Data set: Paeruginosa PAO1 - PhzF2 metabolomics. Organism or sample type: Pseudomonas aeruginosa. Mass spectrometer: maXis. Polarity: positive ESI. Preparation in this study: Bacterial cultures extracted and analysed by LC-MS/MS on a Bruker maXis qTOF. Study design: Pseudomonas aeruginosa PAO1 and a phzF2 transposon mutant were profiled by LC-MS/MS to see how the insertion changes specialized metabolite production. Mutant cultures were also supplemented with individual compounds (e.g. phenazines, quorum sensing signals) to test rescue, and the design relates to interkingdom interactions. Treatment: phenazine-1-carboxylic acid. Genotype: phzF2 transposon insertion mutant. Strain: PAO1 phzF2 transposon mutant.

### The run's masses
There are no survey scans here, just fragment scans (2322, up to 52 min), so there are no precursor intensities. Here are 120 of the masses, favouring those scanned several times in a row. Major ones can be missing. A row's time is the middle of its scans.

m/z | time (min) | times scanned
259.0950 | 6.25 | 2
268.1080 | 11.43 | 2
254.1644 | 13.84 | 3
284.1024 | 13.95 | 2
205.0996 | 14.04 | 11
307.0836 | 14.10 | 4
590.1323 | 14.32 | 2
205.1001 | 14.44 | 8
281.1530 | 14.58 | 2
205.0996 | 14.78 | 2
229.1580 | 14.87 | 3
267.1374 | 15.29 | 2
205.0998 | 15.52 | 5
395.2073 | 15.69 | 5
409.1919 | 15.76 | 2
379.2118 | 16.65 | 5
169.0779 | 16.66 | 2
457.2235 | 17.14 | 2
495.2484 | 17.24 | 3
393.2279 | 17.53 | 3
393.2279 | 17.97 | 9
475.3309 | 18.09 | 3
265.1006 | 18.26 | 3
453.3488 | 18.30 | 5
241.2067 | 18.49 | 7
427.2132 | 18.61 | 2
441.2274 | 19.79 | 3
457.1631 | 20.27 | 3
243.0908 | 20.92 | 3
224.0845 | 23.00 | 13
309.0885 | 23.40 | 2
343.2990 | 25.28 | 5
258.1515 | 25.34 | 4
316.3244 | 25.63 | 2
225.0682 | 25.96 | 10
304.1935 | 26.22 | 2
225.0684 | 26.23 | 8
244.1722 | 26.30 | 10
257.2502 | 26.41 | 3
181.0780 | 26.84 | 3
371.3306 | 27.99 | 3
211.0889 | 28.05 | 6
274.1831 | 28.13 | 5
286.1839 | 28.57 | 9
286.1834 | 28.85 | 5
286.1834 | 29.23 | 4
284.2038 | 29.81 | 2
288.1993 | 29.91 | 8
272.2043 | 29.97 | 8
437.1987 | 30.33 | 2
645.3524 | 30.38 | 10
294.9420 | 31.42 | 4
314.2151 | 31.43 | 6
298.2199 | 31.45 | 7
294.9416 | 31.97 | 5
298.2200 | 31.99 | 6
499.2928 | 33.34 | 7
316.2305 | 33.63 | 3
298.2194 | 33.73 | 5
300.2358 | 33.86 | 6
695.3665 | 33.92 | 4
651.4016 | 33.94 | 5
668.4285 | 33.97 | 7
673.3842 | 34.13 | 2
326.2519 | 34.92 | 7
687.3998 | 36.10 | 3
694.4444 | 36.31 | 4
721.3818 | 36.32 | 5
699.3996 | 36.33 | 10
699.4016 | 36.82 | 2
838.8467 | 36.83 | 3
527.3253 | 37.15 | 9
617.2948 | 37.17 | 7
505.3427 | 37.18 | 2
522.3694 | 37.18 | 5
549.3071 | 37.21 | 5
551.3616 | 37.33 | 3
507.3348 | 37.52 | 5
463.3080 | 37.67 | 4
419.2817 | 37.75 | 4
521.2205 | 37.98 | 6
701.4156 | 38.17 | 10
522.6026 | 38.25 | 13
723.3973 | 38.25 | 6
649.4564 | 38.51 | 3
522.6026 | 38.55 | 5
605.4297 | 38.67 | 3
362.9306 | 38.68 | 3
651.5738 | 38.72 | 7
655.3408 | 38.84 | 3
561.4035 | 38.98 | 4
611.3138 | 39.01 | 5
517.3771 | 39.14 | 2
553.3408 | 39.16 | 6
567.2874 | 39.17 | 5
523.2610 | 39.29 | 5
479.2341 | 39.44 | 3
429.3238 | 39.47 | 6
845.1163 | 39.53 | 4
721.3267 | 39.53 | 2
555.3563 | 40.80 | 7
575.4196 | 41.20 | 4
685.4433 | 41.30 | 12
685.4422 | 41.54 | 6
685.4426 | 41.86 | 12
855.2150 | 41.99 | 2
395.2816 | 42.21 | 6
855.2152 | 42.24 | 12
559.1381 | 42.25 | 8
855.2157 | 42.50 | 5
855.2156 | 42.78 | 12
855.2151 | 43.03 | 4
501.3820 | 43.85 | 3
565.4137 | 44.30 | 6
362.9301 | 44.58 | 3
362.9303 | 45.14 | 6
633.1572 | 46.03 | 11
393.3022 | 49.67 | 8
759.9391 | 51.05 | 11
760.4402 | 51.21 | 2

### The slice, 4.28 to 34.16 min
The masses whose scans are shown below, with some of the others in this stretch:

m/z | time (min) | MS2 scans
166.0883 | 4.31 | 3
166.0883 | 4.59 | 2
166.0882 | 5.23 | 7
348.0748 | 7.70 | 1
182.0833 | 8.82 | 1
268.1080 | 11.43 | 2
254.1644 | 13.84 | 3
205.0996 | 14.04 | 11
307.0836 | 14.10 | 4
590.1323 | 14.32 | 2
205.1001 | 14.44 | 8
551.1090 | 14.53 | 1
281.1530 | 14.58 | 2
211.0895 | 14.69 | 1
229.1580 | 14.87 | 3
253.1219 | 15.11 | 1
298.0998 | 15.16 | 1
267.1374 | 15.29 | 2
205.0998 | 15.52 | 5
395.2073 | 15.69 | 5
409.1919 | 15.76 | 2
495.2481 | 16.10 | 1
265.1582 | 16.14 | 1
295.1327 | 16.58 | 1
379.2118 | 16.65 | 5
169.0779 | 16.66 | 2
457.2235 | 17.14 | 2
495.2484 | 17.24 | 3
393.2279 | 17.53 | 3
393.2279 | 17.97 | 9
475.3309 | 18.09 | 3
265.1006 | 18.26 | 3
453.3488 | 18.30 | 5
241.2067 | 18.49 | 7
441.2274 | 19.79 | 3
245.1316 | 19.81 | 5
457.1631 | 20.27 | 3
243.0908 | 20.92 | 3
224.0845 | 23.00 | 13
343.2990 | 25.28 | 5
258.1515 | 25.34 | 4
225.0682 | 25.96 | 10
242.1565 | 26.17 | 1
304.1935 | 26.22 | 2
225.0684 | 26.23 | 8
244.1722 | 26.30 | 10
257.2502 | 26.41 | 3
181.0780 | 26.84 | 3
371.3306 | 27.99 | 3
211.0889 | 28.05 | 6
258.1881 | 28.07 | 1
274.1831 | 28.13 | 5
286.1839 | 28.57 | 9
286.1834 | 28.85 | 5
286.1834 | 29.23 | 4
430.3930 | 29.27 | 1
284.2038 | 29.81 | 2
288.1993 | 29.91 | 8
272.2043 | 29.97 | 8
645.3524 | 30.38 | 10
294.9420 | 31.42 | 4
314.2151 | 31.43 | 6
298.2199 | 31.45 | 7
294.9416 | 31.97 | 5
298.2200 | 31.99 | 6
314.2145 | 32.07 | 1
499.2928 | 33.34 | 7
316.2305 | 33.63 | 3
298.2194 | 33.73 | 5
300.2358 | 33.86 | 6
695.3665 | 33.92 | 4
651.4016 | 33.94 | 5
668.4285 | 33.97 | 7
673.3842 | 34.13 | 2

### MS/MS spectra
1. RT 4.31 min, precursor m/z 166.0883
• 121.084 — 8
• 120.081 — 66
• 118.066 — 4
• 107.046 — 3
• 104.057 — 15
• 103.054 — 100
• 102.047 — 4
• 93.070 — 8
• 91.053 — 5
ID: [M+H]+ of C9H11NO2; best candidate, uncertain: Phenylalanine, NC(Cc1ccccc1)C(=O)O.
Possible structures for C9H11NO2 [M+H]+ (probability): Phenylalanine, NC(Cc1ccccc1)C(=O)O (0.51); something else (0.49)
Fragment ions: 120.081 C8H10N+; 118.066 C8H8N+; 103.054 C8H7+; 93.070 C7H9+; 91.053 C7H7+

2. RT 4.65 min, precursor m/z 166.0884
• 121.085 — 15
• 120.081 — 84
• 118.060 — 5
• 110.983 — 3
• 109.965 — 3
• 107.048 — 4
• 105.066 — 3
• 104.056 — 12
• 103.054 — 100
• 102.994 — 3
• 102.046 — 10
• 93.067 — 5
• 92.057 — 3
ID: Likely formula C9H11NO2 ([M+H]+, ion C9H12NO2+). This scan alone may not settle the call.
Possible structures for C9H11NO2 [M+H]+ (probability): Phenylalanine, NC(Cc1ccccc1)C(=O)O (0.26); something else (0.74)
Fragment ions: 120.081 C8H10N+; 103.054 C8H7+

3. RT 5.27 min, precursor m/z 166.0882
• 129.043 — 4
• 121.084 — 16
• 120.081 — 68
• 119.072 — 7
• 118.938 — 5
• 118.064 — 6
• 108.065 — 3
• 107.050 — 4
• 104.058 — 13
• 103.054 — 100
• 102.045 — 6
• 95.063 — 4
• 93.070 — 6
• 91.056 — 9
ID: [M+H]+ of C9H11NO2; best candidate, uncertain: Phenylalanine, NC(Cc1ccccc1)C(=O)O.
Possible structures for C9H11NO2 [M+H]+ (probability): Phenylalanine, NC(Cc1ccccc1)C(=O)O (0.51); something else (0.49)
Fragment ions: 120.081 C8H10N+; 118.064 C8H8N+; 103.054 C8H7+; 93.070 C7H9+; 91.056 C7H7+

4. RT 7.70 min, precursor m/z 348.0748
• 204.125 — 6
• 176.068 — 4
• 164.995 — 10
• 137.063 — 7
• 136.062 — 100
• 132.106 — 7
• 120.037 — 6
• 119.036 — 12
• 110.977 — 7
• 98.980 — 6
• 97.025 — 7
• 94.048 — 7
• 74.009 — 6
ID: Likely formula C10H14N5O7P ([M+H]+, ion C10H15N5O7P+). This scan alone may not settle the call.
Possible structures for C10H14N5O7P [M+H]+ (probability): 2'-Adenylic acid, Nc1ncnc2c1ncn2C1OC(CO)C(O)C1OP(=O)(O)O (0.20); Nc1ncnc2c1ncn2C1OC(CO)C2OP(O)(O)(O)OC21 (0.06); 3'-AMP, Nc1ncnc2c1ncn2C1OC(CO)C(OP(=O)(O)O)C1O (0.03); adenosine 5'-monophosphate, Nc1ncnc2c1ncn2C1OC(COP(=O)(O)O)C(O)C1O (0.03); something else (0.68)

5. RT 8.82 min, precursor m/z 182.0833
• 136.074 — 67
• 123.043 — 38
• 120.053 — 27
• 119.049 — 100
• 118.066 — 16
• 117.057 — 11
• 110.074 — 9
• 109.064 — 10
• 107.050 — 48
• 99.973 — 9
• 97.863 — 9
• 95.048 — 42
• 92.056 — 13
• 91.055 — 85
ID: [M+H]+ of C9H11NO3; best candidate, uncertain: Tyrosine, NC(Cc1ccc(O)cc1)C(=O)O.
Possible structures for C9H11NO3 [M+H]+ (probability): Tyrosine, NC(Cc1ccc(O)cc1)C(=O)O (0.60); something else (0.40)
Fragment ions: 136.074 C8H10NO+; 123.043 C7H7O2+; 119.049 C8H7O+; 118.066 C8H8N+; 109.064 C7H9O+; 107.050 C7H7O+; 95.048 C6H7O+; 91.055 C7H7+

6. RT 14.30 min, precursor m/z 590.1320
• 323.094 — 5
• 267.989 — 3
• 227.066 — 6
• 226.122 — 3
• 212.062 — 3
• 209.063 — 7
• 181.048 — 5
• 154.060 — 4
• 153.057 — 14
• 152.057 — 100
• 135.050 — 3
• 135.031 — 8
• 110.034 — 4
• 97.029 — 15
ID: Likely formula C19H24N7O13P ([M+H]+, ion C19H25N7O13P+).
Possible structures for C19H24N7O13P [M+H]+ (probability): Nc1nc2c(ncn2C2OC(CO)C(OP(=O)(O)OCC3OC(n4ccc(=O)[nH]c4=O)C(O)C3O)C2O)c(=O)[nH]1 (0.10); N=c1nc(O)c2ncn(C3OC(COP(=O)(O)OC4C(O)C(CO)OC4n4ccc(O)nc4=O)C(O)C3O)c2[nH]1 (0.06); Nc1nc2c(ncn2C2OC(COP(=O)(O)OC3C(CO)OC(n4ccc(=O)[nH]c4=O)C3O)C(O)C2O)c(=O)[nH]1 (0.05); Nc1nc2c(ncn2C2OC(COP(=O)(O)OCC3OC(n4ccc(=O)[nH]c4=O)C(O)C3O)C(O)C2O)c(=O)[nH]1 (0.04); something else (0.75)
Fragment ions: 97.029 C5H5O2+

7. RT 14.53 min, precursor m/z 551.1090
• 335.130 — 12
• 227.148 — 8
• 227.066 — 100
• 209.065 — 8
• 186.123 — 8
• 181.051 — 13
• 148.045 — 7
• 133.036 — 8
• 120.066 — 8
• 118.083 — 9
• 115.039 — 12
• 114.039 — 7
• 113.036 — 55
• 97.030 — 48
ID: Ion formula probably C18H24N4O14P+.
Possible structures for C18H23N4O14P [M+H]+ (probability): Uridylyl-(3',5')-uridine, O=c1ccn(C2OC(COP(=O)(O)OC3C(CO)OC(n4ccc(=O)[nH]c4=O)C3O)C(O)C2O)c(=O)[nH]1 (0.40); something else (0.60)
Fragment ions: 227.148 C10H19N4O2+; 186.123 C8H16N3O2+; 120.066 C4H10NO3+; 97.030 C5H5O2+

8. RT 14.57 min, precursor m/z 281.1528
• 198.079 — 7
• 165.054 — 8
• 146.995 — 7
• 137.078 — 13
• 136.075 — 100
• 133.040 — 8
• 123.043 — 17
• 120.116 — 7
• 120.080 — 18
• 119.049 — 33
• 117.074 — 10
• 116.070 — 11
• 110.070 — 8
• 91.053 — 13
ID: Likely formula C14H20N2O4 ([M+H]+, ion C14H21N2O4+).
Fragment ions: 165.054 C9H9O3+; 136.075 C8H10NO+; 133.040 C7H5N2O+; 120.080 C8H10N+; 119.049 C8H7O+; 116.070 C5H10NO2+; 91.053 C7H7+

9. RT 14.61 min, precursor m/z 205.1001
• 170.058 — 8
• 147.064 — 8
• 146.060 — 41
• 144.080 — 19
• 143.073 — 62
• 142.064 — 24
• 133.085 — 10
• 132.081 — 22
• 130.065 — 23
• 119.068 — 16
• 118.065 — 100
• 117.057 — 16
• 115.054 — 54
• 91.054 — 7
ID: Likely formula C11H12N2O2 ([M+H]+, ion C11H13N2O2+).
Possible structures for C11H12N2O2 [M+H]+ (probability): Tryptophan, NC(Cc1c[nH]c2ccccc12)C(=O)O (0.15); something else (0.85)
Fragment ions: 146.060 C9H8NO+; 144.080 C10H10N+; 142.064 C10H8N+; 132.081 C9H10N+; 130.065 C9H8N+; 118.065 C8H8N+; 115.054 C9H7+; 91.054 C7H7+

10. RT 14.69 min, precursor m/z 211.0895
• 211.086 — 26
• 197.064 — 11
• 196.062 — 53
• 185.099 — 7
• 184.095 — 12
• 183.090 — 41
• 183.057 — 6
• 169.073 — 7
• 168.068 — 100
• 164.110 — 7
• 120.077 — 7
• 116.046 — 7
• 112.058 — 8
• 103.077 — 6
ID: Tentative formulas, best first: C13H11N2O+ 0.61. Top candidate: [M+H]+ of C13H10N2O. If C13H11N2O+: fragment formulas: 183.090 C12H11N2+, 183.057 C11H7N2O+.

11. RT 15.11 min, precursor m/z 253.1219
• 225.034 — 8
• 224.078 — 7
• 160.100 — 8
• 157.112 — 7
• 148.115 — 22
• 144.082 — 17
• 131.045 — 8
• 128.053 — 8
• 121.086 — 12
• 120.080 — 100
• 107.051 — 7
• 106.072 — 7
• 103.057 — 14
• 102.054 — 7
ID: Ion formula probably C12H17N2O4+. This scan alone may not settle the call.
Fragment ions: 144.082 C10H10N+; 131.045 C4H7N2O3+; 120.080 C8H10N+; 107.051 C7H7O+; 102.054 C4H8NO2+

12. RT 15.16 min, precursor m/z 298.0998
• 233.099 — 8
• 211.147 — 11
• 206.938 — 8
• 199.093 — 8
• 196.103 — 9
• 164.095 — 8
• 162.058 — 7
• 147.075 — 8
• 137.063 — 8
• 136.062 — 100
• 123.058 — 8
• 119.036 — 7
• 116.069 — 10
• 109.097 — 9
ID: Ion formula probably C11H16N5O3S+. This scan alone may not settle the call.
Possible structures for C11H15N5O3S [M+H]+ (probability): 5'-methylthioadenosine, CSCC1OC(n2cnc3c(N)ncnc32)C(O)C1O (0.05); CSC1C(O)C(CO)OC1n1cnc2c(N)ncnc21 (0.03); CC1(n2cnc3c(N)ncnc32)OC(CO)C(O)C1S (0.03); something else (0.89)
Fragment ions: 162.058 C6H12NO2S+; 136.062 C5H6N5+; 123.058 C3H11N2OS+; 119.036 C5H3N4+

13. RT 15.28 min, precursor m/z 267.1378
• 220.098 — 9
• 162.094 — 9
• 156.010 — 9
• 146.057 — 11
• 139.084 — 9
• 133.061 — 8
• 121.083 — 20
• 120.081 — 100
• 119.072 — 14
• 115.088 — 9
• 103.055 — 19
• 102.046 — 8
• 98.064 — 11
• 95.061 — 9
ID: Ion formula probably C13H19N2O4+. This scan alone may not settle the call.
Fragment ions: 220.098 C12H14NO3+; 133.061 C4H9N2O3+; 120.081 C8H10N+; 119.072 C5H11O3+; 115.088 C5H11N2O+; 103.055 C8H7+; 95.061 C5H7N2+

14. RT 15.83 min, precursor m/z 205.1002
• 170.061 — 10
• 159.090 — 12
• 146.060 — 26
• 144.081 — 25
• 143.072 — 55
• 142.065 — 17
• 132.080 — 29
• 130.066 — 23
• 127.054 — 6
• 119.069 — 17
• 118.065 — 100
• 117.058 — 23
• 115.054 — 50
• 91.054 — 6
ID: [M+H]+ of C11H12N2O2; best candidate, uncertain: Tryptophan, NC(Cc1c[nH]c2ccccc12)C(=O)O.
Possible structures for C11H12N2O2 [M+H]+ (probability): Tryptophan, NC(Cc1c[nH]c2ccccc12)C(=O)O (0.50); something else (0.50)
Fragment ions: 170.061 C11H8NO+; 146.060 C9H8NO+; 144.081 C10H10N+; 142.065 C10H8N+; 132.080 C9H10N+; 130.066 C9H8N+; 127.054 C10H7+; 118.065 C8H8N+; 115.054 C9H7+; 91.054 C7H7+

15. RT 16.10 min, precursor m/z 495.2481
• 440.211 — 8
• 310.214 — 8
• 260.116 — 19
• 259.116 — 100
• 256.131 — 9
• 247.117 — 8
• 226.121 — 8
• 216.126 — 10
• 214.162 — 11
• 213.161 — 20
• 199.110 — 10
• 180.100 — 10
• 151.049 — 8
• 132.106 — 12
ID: No annotation.

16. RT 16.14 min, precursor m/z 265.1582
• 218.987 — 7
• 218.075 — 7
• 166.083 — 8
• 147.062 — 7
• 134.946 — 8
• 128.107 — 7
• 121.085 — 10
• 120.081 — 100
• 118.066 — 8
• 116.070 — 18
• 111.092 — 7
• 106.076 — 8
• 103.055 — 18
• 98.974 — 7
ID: Likely formula C14H20N2O3 ([M+H]+, ion C14H21N2O3+). Likely class: Carboxylic acids and derivatives.
Fragment ions: 128.107 C7H14NO+; 120.081 C8H10N+; 118.066 C8H8N+; 116.070 C5H10NO2+; 111.092 C6H11N2+; 103.055 C8H7+

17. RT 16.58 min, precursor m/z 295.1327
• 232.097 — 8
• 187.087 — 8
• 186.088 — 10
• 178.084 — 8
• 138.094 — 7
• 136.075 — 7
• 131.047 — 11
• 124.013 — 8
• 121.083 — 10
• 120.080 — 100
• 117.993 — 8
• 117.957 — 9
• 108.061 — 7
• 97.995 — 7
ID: Likely formula C14H18N2O5 ([M+H]+, ion C14H19N2O5+). Likely class: Carboxylic acids and derivatives.
Possible structures for C14H18N2O5 [M+H]+ (probability): Glutamylphenylalanine, NC(CCC(=O)NC(Cc1ccccc1)C(=O)O)C(=O)O (0.28); something else (0.72)
Fragment ions: 232.097 C13H14NO3+; 187.087 C11H11N2O+; 136.075 C8H10NO+; 120.080 C8H10N+

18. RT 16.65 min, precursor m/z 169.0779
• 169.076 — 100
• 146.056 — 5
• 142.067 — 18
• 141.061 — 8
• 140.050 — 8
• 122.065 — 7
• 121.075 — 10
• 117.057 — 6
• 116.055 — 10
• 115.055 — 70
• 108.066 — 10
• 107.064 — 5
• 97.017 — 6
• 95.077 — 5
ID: [M+H]+ of C11H8N2; a weak lead is Norharman, c1ccc2c(c1)[nH]c1cnccc12 or something close to it. Likely class: Indoles and derivatives. This scan alone may not settle the call.
Possible structures for C11H8N2 [M+H]+ (probability): Norharman, c1ccc2c(c1)[nH]c1cnccc12 (0.21); Carboline, c1ccc2c(c1)[nH]c1ncccc12 (0.11); something else (0.68)
Fragment ions: 169.076 C11H9N2+ precursor; 142.067 C10H8N+; 140.050 C10H6N+; 115.055 C9H7+

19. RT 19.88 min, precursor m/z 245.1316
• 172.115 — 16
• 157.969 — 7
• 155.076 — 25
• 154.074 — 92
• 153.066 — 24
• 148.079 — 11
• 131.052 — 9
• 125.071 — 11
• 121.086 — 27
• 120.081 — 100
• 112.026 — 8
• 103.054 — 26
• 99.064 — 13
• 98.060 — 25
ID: Likely cyclo(L-Phe-D-Pro), O=C1NC(Cc2ccccc2)C(=O)N2CCCC12 or a close isomer (C14H16N2O2, [M+H]+).
Fragment ions: 153.066 C7H9N2O2+; 125.071 C6H9N2O+; 120.081 C8H10N+; 103.054 C8H7+; 98.060 C5H8NO+

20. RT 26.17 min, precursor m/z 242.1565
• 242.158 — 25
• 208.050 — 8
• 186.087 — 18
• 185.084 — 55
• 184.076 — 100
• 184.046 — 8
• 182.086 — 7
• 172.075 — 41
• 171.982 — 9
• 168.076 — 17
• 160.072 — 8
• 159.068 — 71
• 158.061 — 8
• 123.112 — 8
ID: Tentative formulas, best first: C16H20NO+ 0.83. Top candidate: [M+H]+ of C16H19NO. If C16H20NO+: fragment formulas: 184.076 C12H10NO+, 172.075 C11H10NO+, 158.061 C10H8NO+.

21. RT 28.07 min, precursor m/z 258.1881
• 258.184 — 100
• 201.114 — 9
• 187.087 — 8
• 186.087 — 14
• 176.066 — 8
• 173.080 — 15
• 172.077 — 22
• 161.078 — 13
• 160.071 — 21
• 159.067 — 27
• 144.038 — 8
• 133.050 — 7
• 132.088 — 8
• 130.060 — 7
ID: Ion formula probably C17H24NO+.

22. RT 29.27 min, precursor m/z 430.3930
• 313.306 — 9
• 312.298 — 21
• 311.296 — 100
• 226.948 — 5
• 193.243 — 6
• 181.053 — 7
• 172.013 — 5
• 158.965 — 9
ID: [M]+ of C25H52NO4; a weak lead is bis(2-hydroxyethyl)-methyl-(2-octadecanoyloxyethyl)azanium, CCCCCCCCCCCCCCCCCC(=O)OCC[N+](C)(CCO)CCO or something close to it.
Fragment ions: 311.296 C20H39O2+

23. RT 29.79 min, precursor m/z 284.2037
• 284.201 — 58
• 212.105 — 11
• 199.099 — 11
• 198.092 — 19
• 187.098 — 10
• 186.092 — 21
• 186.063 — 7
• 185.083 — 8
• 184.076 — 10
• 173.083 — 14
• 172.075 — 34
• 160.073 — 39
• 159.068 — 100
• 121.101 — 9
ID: Likely formula C19H25NO ([M+H]+, ion C19H26NO+). Likely class: Quinolines and derivatives.
Possible structures for C19H25NO [M+H]+ (probability): CCCCCCCC=CCc1cc(=O)c2ccccc2[nH]1 (in silico) (0.10); something else (0.90)
Fragment ions: 284.201 C19H26NO+ precursor; 212.105 C14H14NO+; 198.092 C13H12NO+; 186.092 C12H12NO+; 184.076 C12H10NO+; 172.075 C11H10NO+; 121.101 C9H13+

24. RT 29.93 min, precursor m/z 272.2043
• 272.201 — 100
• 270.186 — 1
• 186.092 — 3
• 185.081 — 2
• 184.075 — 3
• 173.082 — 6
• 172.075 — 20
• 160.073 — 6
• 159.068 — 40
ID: [M+H]+ of C18H25NO; best candidate, uncertain: 2-Nonylquinolin-4(1h)-One, CCCCCCCCCc1cc(=O)c2ccccc2[nH]1.
Possible structures for C18H25NO [M+H]+ (probability): 2-Nonylquinolin-4(1h)-One, CCCCCCCCCc1cc(=O)c2ccccc2[nH]1 (0.65); 3-methyl-2-octyl-1H-quinolin-4-one, CCCCCCCCc1[nH]c2ccccc2c(=O)c1C (0.04); something else (0.31)
Fragment ions: 272.201 C18H26NO+ precursor; 186.092 C12H12NO+; 172.075 C11H10NO+

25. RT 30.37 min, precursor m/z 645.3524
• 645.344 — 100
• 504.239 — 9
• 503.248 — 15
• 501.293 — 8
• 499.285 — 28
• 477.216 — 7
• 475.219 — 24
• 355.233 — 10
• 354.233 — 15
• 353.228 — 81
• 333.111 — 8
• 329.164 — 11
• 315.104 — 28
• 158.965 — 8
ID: Likely formula C30H54O13 ([M+Na]+, ion C30H54NaO13+).
Possible structures for C30H54O13 [M+Na]+ (probability): CCCCCCCC(CC(=O)O)OC(=O)CC(CCCCC)OC1OC(C)C(O)C(O)C1OC1OC(C)C(O)C(O)C1O (0.39); CCCCCCCC(CC(=O)OC(CCCCC)CC(=O)O)OC1OC(C)C(O)C(O)C1OC1OC(C)C(O)C(O)C1O (0.05); something else (0.56)
Fragment ions: 645.344 C30H54NaO13+ precursor; 501.293 C22H45O12+; 499.285 C24H44NaO9+

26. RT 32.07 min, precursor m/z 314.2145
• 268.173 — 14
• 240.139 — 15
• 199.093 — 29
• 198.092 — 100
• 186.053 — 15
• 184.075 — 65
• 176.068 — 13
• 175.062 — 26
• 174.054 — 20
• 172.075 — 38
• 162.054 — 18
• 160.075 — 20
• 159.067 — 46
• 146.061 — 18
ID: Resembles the [M+H]+ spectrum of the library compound (CCCCCC=CCc1c(C)c(O)c2ccccc2[n+]1[O-], m/z 286.1802); the precursor differs by +C2H4. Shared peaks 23, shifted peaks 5. Ion C20H28NO2+, neutral C20H27NO2. The scaffold is a hypothesis.
Fragment ions: 240.139 C16H18NO+; 198.092 C13H12NO+; 184.075 C12H10NO+; 174.054 C10H8NO2+; 172.075 C11H10NO+; 162.054 C9H8NO2+; 160.075 C10H10NO+; 146.061 C9H8NO+

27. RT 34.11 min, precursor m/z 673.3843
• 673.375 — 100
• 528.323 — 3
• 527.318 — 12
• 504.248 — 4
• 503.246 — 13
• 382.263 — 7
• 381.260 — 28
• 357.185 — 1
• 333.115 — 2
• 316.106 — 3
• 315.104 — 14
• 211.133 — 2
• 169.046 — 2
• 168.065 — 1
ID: [M+Na]+ of C32H58O13; a weak lead is Rha-Rha-C10-C10, CCCCCCCC(CC(=O)O)OC(=O)CC(CCCCCCC)OC1OC(C)C(O)C(O)C1OC1OC(C)C(O)C(O)C1O or something close to it. Likely class: Fatty Acyls.
Fragment ions: 673.375 C32H58NaO13+ precursor; 527.318 C26H48NaO9+

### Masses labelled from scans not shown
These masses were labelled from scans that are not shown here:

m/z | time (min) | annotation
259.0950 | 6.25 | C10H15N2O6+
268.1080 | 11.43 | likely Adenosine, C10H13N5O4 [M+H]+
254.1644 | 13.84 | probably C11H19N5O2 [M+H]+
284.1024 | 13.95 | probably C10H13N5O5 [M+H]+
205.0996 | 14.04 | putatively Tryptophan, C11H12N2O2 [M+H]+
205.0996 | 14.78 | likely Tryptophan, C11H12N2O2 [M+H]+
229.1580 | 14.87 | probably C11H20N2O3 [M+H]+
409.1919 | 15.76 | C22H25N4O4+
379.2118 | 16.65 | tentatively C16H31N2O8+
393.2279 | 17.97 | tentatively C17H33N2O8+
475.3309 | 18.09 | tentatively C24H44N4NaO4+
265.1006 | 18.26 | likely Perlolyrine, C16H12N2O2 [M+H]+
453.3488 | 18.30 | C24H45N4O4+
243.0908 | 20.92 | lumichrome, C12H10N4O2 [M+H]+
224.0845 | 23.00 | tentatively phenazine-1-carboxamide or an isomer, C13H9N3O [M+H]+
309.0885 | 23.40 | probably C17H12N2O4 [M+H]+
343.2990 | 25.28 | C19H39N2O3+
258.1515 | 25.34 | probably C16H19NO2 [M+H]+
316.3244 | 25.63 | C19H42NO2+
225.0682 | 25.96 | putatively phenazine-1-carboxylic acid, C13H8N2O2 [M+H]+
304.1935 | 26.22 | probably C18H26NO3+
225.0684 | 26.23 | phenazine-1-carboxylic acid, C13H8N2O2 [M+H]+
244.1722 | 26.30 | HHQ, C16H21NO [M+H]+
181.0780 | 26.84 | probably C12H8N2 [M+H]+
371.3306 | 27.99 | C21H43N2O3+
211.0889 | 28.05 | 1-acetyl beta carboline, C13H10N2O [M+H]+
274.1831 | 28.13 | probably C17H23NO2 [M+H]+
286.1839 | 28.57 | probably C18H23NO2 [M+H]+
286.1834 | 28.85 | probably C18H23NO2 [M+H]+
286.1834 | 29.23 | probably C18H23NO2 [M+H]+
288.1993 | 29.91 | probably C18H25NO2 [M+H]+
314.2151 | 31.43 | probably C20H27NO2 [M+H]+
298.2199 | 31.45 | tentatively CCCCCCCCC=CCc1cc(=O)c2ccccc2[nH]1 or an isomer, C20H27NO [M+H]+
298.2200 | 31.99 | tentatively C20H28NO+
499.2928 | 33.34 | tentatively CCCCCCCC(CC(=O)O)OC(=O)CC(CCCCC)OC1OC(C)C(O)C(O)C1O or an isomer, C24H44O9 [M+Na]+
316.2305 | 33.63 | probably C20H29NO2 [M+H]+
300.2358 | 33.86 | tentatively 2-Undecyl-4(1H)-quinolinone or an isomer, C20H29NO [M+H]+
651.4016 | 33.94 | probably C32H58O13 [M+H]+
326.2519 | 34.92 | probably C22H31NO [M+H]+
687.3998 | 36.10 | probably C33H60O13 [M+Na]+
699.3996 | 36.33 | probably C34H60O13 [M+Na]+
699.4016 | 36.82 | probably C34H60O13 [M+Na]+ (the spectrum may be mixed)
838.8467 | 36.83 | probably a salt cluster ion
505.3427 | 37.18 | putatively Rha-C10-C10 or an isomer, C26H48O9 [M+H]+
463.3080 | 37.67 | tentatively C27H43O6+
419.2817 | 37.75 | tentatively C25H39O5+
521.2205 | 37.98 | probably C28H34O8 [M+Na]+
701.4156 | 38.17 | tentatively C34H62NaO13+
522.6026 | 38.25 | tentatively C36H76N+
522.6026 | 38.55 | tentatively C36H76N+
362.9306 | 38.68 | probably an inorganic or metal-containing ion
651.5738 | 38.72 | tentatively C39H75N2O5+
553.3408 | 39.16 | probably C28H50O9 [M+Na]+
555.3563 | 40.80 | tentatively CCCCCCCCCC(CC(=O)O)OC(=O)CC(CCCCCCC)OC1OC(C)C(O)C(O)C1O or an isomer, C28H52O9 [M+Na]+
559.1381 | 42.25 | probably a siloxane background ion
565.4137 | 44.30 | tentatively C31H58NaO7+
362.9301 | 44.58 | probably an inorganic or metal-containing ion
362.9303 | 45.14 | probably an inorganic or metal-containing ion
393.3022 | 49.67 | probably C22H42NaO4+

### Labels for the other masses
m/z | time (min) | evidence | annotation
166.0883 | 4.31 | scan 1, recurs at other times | tentatively Phenylalanine, C9H11NO2 [M+H]+ (perhaps background, or a peak's tail)
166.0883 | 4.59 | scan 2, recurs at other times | probably C9H11NO2 [M+H]+ (perhaps background, or a peak's tail)
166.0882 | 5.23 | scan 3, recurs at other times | tentatively Phenylalanine, C9H11NO2 [M+H]+ (perhaps background, or a peak's tail)
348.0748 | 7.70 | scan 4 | probably C10H14N5O7P [M+H]+
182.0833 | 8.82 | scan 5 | tentatively Tyrosine, C9H11NO3 [M+H]+
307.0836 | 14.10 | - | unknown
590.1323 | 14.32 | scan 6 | probably C19H24N7O13P [M+H]+
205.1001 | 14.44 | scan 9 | probably C11H12N2O2 [M+H]+
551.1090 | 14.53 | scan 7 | tentatively C18H24N4O14P+
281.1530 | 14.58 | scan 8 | probably C14H20N2O4 [M+H]+
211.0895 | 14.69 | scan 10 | unknown
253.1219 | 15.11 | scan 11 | tentatively C12H17N2O4+
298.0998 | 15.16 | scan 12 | tentatively C11H16N5O3S+
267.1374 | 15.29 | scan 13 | tentatively C13H19N2O4+
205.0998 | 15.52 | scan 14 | tentatively Tryptophan, C11H12N2O2 [M+H]+
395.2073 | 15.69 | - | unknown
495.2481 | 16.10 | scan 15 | unknown
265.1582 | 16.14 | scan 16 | probably C14H20N2O3 [M+H]+
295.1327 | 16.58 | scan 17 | probably C14H18N2O5 [M+H]+
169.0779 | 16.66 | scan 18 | tentatively Norharman or an isomer, C11H8N2 [M+H]+
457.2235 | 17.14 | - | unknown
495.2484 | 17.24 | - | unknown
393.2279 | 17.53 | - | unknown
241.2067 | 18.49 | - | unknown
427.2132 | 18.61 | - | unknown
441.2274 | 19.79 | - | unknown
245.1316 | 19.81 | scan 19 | likely cyclo(L-Phe-D-Pro) or an isomer, C14H16N2O2 [M+H]+
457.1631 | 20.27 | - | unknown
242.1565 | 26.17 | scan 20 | unknown
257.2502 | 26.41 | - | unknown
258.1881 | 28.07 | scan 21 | tentatively C17H24NO+
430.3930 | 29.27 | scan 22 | tentatively bis(2-hydroxyethyl)-methyl-(2-octadecanoyloxyethyl)azanium or an isomer, C25H52NO4 [M]+, usually a lab contaminant
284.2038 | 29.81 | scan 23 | probably C19H25NO [M+H]+
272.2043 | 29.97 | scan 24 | tentatively 2-Nonylquinolin-4(1h)-One, C18H25NO [M+H]+
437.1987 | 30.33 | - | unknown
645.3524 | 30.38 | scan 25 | probably C30H54O13 [M+Na]+
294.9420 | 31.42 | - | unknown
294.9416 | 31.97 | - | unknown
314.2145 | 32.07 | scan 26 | probably C20H27NO2 [M+H]+
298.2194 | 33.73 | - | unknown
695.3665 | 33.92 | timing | probably [M+2Na-H]+ of the molecule that gives 651.4016 (C32H58O13)
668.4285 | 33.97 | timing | probably [M+NH4]+ of the molecule that gives 651.4016 (C32H58O13)
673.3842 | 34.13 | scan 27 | tentatively Rha-Rha-C10-C10 or an isomer, C32H58O13 [M+Na]+
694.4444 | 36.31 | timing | probably [M+NH4]+ of the molecule that gives 699.3996 (C34H60O13)
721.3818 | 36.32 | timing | probably [M+2Na-H]+ of the molecule that gives 699.3996 (C34H60O13)
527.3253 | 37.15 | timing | probably [M+Na]+ of the molecule that gives 505.3427 (putatively Rha-C10-C10 or an isomer)
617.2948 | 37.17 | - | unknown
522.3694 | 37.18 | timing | probably [M+NH4]+ of the molecule that gives 505.3427 (putatively Rha-C10-C10 or an isomer)
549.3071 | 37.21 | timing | probably [M+2Na-H]+ of the molecule that gives 505.3427 (putatively Rha-C10-C10 or an isomer)
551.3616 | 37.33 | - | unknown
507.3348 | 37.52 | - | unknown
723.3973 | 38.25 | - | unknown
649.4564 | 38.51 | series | probably a PEG-type polymer or detergent, in a series with steps of C2H4O
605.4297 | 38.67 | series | probably a PEG-type polymer or detergent, in a series with steps of C2H4O
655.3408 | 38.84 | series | probably a PEG-type polymer or detergent, in a series with steps of C2H4O
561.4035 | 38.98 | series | probably a PEG-type polymer or detergent, in a series with steps of C2H4O
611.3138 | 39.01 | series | probably a PEG-type polymer or detergent, in a series with steps of C2H4O
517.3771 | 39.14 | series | probably a PEG-type polymer or detergent, in a series with steps of C2H4O
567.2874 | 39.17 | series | probably a PEG-type polymer or detergent, in a series with steps of C2H4O
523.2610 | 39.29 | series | probably a PEG-type polymer or detergent, in a series with steps of C2H4O
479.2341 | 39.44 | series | probably a PEG-type polymer or detergent, in a series with steps of C2H4O
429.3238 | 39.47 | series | probably a PEG-type polymer or detergent, in a series with steps of C2H4O
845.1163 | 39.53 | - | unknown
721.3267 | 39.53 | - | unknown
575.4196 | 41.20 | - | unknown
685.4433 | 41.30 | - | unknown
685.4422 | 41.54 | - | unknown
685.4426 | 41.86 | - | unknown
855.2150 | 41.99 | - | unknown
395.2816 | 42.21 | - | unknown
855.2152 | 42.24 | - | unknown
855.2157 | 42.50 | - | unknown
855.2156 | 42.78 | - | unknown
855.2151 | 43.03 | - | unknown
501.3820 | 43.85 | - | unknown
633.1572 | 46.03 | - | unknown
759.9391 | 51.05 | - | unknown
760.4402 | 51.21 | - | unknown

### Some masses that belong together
- At 33.94 min, 3 masses probably come from one molecule, C32H58O13: 651.4016 [M+H]+, 668.4285 [M+NH4]+ and 695.3665 [M+2Na-H]+.
- At 36.33 min, 3 masses probably come from one molecule, C34H60O13: 699.3996 [M+Na]+, 694.4444 [M+NH4]+ and 721.3818 [M+2Na-H]+.
- At 37.18 min, 4 masses probably come from one molecule, putatively Rha-C10-C10 or an isomer (C26H48O9): 505.3427 [M+H]+, 527.3253 [M+Na]+, 522.3694 [M+NH4]+ and 549.3071 [M+2Na-H]+.